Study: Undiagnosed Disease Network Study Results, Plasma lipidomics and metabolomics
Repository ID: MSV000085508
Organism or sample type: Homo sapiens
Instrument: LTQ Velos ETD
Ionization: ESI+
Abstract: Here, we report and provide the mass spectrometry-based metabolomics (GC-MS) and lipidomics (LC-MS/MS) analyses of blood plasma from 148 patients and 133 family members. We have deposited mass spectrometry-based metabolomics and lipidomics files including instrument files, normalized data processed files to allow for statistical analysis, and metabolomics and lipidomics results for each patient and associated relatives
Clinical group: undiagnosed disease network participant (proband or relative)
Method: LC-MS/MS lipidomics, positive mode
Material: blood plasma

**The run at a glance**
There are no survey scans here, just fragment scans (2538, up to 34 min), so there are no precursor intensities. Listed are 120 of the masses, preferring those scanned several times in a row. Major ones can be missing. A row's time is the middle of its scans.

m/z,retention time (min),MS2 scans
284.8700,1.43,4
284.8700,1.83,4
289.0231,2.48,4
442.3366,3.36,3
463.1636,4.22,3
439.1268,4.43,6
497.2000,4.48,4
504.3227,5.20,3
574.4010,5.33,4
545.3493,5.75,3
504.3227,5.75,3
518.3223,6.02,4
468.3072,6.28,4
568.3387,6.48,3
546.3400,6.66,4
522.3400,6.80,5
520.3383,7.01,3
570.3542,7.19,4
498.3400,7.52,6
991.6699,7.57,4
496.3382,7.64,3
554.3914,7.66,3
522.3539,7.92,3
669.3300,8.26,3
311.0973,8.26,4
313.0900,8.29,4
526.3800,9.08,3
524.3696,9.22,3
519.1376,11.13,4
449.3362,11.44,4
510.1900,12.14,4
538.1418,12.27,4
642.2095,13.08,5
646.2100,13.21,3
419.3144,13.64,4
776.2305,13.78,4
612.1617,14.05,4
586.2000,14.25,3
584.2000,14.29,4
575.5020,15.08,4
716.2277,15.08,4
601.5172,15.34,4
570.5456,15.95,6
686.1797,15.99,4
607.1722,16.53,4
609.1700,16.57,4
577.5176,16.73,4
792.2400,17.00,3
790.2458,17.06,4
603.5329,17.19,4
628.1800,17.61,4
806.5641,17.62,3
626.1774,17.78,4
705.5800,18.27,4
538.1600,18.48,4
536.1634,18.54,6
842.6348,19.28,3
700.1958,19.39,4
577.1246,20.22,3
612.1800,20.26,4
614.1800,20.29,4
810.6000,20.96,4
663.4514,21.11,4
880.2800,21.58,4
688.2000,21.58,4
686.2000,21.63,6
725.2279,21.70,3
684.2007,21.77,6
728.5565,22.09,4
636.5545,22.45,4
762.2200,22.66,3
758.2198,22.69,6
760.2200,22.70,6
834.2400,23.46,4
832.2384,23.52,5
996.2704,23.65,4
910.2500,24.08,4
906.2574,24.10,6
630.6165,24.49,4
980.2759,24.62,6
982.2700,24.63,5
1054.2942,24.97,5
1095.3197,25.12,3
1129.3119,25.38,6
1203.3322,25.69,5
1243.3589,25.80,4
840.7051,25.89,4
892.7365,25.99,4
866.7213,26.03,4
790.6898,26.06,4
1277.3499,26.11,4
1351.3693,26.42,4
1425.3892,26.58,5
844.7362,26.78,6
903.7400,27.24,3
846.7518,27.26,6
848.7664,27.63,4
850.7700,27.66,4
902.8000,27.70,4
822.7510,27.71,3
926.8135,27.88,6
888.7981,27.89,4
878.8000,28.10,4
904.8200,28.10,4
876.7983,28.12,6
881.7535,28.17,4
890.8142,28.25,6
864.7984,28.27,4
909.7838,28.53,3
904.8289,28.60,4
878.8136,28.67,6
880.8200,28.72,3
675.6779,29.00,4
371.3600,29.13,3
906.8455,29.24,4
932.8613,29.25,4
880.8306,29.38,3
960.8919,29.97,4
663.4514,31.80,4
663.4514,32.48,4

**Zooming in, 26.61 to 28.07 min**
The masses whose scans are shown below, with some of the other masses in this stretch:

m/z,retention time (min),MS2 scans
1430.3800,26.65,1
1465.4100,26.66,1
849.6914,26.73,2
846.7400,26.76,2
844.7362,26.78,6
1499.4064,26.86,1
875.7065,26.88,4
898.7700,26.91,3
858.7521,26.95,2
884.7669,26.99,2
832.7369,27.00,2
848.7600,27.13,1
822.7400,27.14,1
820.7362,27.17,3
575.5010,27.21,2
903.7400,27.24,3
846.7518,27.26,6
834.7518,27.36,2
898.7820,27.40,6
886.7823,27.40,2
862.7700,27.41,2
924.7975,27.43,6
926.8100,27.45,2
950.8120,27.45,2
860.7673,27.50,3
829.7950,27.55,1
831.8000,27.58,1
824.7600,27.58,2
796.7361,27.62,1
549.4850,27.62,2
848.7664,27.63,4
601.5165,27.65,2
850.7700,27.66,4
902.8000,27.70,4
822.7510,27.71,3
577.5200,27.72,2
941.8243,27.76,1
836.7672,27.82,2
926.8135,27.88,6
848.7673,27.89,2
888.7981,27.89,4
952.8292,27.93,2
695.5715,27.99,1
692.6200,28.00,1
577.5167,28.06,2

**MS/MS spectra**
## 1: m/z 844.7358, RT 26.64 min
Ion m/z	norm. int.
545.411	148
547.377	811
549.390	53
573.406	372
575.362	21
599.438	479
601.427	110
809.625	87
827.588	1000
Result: Ion formula C53H98NO6+; adduct and structure open. This scan alone may not settle the call. Much of the strong signal is not assigned to this ion.

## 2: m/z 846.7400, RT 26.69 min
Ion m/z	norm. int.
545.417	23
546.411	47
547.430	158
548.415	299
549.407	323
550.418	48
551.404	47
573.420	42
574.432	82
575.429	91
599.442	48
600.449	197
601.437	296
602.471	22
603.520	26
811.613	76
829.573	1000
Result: Best ion formula, uncertain: C53H98NO6+. The selected precursor is its M+2 isotope peak.

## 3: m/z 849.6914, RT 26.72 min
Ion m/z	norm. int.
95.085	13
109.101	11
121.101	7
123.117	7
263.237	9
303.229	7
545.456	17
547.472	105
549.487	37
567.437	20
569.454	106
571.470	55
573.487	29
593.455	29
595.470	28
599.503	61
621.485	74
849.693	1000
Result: Best ion formula, uncertain: C53H94NaO6+.
Assigned peaks:
m/z 95.085 C7H11+
m/z 109.101 C8H13+
m/z 121.101 C9H13+
m/z 123.117 C9H15+
m/z 263.237 C18H31O+
m/z 303.229 C18H32NaO2+
m/z 545.456 C35H61O4+
m/z 547.472 C35H63O4+
m/z 549.487 C35H65O4+
m/z 567.437 C35H60NaO4+
m/z 573.487 C37H65O4+
m/z 593.455 C37H62NaO4+
m/z 621.485 C39H66NaO4+
m/z 849.693 precursor

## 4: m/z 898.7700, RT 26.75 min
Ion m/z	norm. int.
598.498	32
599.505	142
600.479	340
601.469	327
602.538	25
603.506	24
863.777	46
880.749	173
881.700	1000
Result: Best ion formula, uncertain: C57H102NO6+. The selected precursor is its M+2 isotope peak.

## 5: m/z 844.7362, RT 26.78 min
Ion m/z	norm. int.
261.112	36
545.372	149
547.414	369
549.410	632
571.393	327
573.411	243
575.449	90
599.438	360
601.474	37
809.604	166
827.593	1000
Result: Best ion formula, uncertain: C53H98NO6+. Much of the strong signal is not assigned to this ion.

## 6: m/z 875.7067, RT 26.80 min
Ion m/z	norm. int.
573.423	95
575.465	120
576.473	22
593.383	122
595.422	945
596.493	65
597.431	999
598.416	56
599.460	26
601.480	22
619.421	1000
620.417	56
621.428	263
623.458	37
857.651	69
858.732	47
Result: Ion formula C55H96NaO6+; adduct and structure open. This scan alone may not settle the call. Much of the strong signal is not assigned to this ion.

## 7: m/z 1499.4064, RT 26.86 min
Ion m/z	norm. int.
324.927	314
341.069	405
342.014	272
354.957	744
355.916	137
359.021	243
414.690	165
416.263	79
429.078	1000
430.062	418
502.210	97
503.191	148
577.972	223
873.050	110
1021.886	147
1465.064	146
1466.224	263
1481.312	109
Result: Reads as siloxane background ion. This scan alone may not settle the call.

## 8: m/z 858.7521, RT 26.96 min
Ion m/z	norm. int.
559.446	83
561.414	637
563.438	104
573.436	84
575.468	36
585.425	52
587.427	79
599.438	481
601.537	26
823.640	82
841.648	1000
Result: Ion formula C54H100NO6+; adduct and structure open. This scan alone may not settle the call. Much of the strong signal is not assigned to this ion.

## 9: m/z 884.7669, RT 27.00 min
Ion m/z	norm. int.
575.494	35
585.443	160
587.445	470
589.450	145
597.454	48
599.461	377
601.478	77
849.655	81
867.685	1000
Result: Best ion formula, uncertain: C56H102NO6+. Much of the strong signal is not assigned to this ion.

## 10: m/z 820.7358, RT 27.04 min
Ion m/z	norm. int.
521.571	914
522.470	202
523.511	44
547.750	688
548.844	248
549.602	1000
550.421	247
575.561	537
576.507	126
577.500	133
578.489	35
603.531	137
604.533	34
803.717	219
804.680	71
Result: Best ion formula, uncertain: C51H98NO6+.

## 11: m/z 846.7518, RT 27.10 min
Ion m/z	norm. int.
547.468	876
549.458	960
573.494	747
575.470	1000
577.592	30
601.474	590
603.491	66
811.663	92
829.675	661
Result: Best ion formula, uncertain: C53H100NO6+.

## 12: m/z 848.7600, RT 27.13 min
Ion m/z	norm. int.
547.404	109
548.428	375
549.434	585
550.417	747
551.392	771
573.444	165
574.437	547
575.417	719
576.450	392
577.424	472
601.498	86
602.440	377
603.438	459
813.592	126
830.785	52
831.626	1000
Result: Ion formula C53H100NO6+; adduct and structure open. The selected precursor is its M+2 isotope peak.

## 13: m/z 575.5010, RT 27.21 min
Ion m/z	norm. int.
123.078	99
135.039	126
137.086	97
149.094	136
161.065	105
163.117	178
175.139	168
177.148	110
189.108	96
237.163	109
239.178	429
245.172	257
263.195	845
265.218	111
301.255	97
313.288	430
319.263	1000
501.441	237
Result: Best ion formula, uncertain: C37H67O4+.

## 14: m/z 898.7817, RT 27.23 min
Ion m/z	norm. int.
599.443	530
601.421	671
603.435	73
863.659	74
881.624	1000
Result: Best ion formula, uncertain: C57H104NO6+. This scan alone may not settle the call. Much of the strong signal is not assigned to this ion.

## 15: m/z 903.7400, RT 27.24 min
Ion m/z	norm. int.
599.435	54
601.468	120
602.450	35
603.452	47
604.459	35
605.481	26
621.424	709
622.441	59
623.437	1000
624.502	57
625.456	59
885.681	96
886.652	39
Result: Ion formula C57H100NaO6+; adduct and structure open. This scan alone may not settle the call. Much of the strong signal is not assigned to this ion.

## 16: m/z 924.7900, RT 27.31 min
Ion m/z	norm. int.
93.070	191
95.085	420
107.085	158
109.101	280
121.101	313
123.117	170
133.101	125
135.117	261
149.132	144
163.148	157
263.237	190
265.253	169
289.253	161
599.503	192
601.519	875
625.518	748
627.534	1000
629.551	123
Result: Best ion formula, uncertain: C59H104NO6+.

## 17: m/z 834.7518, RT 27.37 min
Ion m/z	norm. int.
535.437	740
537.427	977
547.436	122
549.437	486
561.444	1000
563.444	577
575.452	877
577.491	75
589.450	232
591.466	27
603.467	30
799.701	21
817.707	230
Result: Best ion formula, uncertain: C52H100NO6+. Much of the strong signal is not assigned to this ion.

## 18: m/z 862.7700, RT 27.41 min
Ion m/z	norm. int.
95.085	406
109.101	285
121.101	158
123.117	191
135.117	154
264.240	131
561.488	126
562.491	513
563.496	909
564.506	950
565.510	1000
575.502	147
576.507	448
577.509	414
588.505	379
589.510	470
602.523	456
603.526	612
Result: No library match. No confident formula. Fragments with one fitting formula: 135.117 C10H15+, 123.117 C9H15+, 121.101 C9H13+, 109.101 C8H13+, 95.085 C7H11+.

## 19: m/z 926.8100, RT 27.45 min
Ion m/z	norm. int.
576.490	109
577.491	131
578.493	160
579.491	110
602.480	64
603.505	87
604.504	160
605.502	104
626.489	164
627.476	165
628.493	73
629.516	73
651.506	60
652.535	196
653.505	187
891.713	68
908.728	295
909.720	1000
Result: Best ion formula, uncertain: C59H106NO6+. The selected precursor is its M+2 isotope peak.

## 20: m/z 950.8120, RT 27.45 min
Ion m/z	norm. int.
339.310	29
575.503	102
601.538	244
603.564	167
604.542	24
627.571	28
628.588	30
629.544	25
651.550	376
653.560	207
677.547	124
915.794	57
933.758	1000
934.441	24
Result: Best ion formula, uncertain: C61H108NO6+. This scan alone may not settle the call.

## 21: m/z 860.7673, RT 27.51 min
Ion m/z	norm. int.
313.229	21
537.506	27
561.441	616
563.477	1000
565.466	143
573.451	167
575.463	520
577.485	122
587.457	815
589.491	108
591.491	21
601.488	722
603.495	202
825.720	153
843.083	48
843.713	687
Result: Best ion formula, uncertain: C54H102NO6+. Much of the strong signal is not assigned to this ion.

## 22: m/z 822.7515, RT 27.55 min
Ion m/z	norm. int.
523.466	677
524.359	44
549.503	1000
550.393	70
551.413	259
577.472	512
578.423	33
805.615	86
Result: Ion formula C51H100NO6+; adduct and structure open. This scan alone may not settle the call. Much of the strong signal is not assigned to this ion.

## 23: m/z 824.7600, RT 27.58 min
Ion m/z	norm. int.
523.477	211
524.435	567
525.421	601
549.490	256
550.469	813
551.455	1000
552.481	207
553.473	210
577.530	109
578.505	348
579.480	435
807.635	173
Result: Best ion formula, uncertain: C51H100NO6+. The selected precursor is its M+2 isotope peak.

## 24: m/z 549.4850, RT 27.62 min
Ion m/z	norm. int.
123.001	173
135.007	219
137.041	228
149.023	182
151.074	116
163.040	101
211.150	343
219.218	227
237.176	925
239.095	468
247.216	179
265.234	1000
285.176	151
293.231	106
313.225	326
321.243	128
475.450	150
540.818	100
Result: Ion formula C35H65O4+; adduct and structure open. This scan alone may not settle the call. Much of the strong signal is not assigned to this ion.

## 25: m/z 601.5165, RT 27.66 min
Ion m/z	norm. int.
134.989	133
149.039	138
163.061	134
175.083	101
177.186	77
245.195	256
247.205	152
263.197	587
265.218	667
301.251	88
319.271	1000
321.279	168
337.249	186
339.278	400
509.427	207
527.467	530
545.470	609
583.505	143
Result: Best ion formula, uncertain: C39H69O4+. This scan alone may not settle the call. Much of the strong signal is not assigned to this ion.

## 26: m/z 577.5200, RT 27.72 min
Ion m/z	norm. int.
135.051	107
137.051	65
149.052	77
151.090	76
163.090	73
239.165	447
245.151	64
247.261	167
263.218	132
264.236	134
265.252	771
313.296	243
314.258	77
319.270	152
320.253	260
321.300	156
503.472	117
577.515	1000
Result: Ion formula C37H69O4+; adduct and structure open. This scan alone may not settle the call.

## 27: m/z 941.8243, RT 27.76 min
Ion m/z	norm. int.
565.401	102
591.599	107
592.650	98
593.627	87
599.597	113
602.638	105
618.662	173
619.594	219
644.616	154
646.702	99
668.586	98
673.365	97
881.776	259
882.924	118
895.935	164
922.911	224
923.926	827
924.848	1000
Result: Ion formula C59H109N2O6+; adduct and structure open. This ion alone may not settle the call.

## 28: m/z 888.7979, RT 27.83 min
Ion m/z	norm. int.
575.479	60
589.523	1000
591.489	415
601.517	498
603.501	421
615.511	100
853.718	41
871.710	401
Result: Ion formula C56H106NO6+; adduct and structure open.

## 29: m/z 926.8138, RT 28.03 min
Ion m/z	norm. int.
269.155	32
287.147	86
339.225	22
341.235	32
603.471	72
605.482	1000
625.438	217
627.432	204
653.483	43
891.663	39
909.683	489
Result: Ion formula C59H108NO6+; adduct and structure open. This scan alone may not settle the call.

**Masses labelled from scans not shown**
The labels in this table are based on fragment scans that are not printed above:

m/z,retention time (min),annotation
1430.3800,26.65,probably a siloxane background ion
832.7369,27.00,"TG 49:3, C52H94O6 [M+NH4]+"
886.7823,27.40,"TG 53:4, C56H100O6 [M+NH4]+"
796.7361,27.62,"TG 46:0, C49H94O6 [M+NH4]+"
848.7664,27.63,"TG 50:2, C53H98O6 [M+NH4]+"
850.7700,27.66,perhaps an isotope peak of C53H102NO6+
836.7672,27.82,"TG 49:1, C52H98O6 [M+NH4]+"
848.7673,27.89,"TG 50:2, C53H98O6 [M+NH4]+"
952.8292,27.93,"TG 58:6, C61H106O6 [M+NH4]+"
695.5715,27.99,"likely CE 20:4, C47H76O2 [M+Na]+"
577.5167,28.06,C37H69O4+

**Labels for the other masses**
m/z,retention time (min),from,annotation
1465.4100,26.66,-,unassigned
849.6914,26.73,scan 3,tentatively C53H94NaO6+
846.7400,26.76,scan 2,perhaps an isotope peak of C53H98NO6+
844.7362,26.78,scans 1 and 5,probably C53H98NO6+ (the spectrum may be mixed)
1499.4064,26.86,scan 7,probably a siloxane background ion
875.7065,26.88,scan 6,probably C55H96NaO6+ (the spectrum may be mixed)
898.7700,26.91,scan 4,perhaps an isotope peak of C57H102NO6+
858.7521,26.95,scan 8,probably C54H100NO6+ (the spectrum may be mixed)
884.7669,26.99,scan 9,tentatively C56H102NO6+ (the spectrum may be mixed)
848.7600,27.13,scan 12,perhaps an isotope peak of C53H100NO6+
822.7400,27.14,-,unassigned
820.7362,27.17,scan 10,tentatively C51H98NO6+
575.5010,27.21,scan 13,tentatively C37H67O4+
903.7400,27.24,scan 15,probably C57H100NaO6+ (the spectrum may be mixed)
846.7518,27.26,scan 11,tentatively C53H100NO6+
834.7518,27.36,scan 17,tentatively C52H100NO6+ (the spectrum may be mixed)
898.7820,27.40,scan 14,tentatively C57H104NO6+ (the spectrum may be mixed)
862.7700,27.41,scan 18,unassigned
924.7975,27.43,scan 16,perhaps an isotope peak of C59H104NO6+
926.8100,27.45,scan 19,perhaps an isotope peak of C59H106NO6+
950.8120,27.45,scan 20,tentatively C61H108NO6+
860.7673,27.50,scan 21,tentatively C54H102NO6+ (the spectrum may be mixed)
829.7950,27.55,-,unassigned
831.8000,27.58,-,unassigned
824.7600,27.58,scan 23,perhaps an isotope peak of C51H100NO6+
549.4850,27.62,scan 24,probably C35H65O4+ (the spectrum may be mixed)
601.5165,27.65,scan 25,tentatively C39H69O4+ (the spectrum may be mixed)
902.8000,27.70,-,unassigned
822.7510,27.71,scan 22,probably C51H100NO6+ (the spectrum may be mixed)
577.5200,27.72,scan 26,probably C37H69O4+
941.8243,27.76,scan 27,probably C59H109N2O6+
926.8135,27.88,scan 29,probably C59H108NO6+
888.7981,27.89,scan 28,probably C56H106NO6+
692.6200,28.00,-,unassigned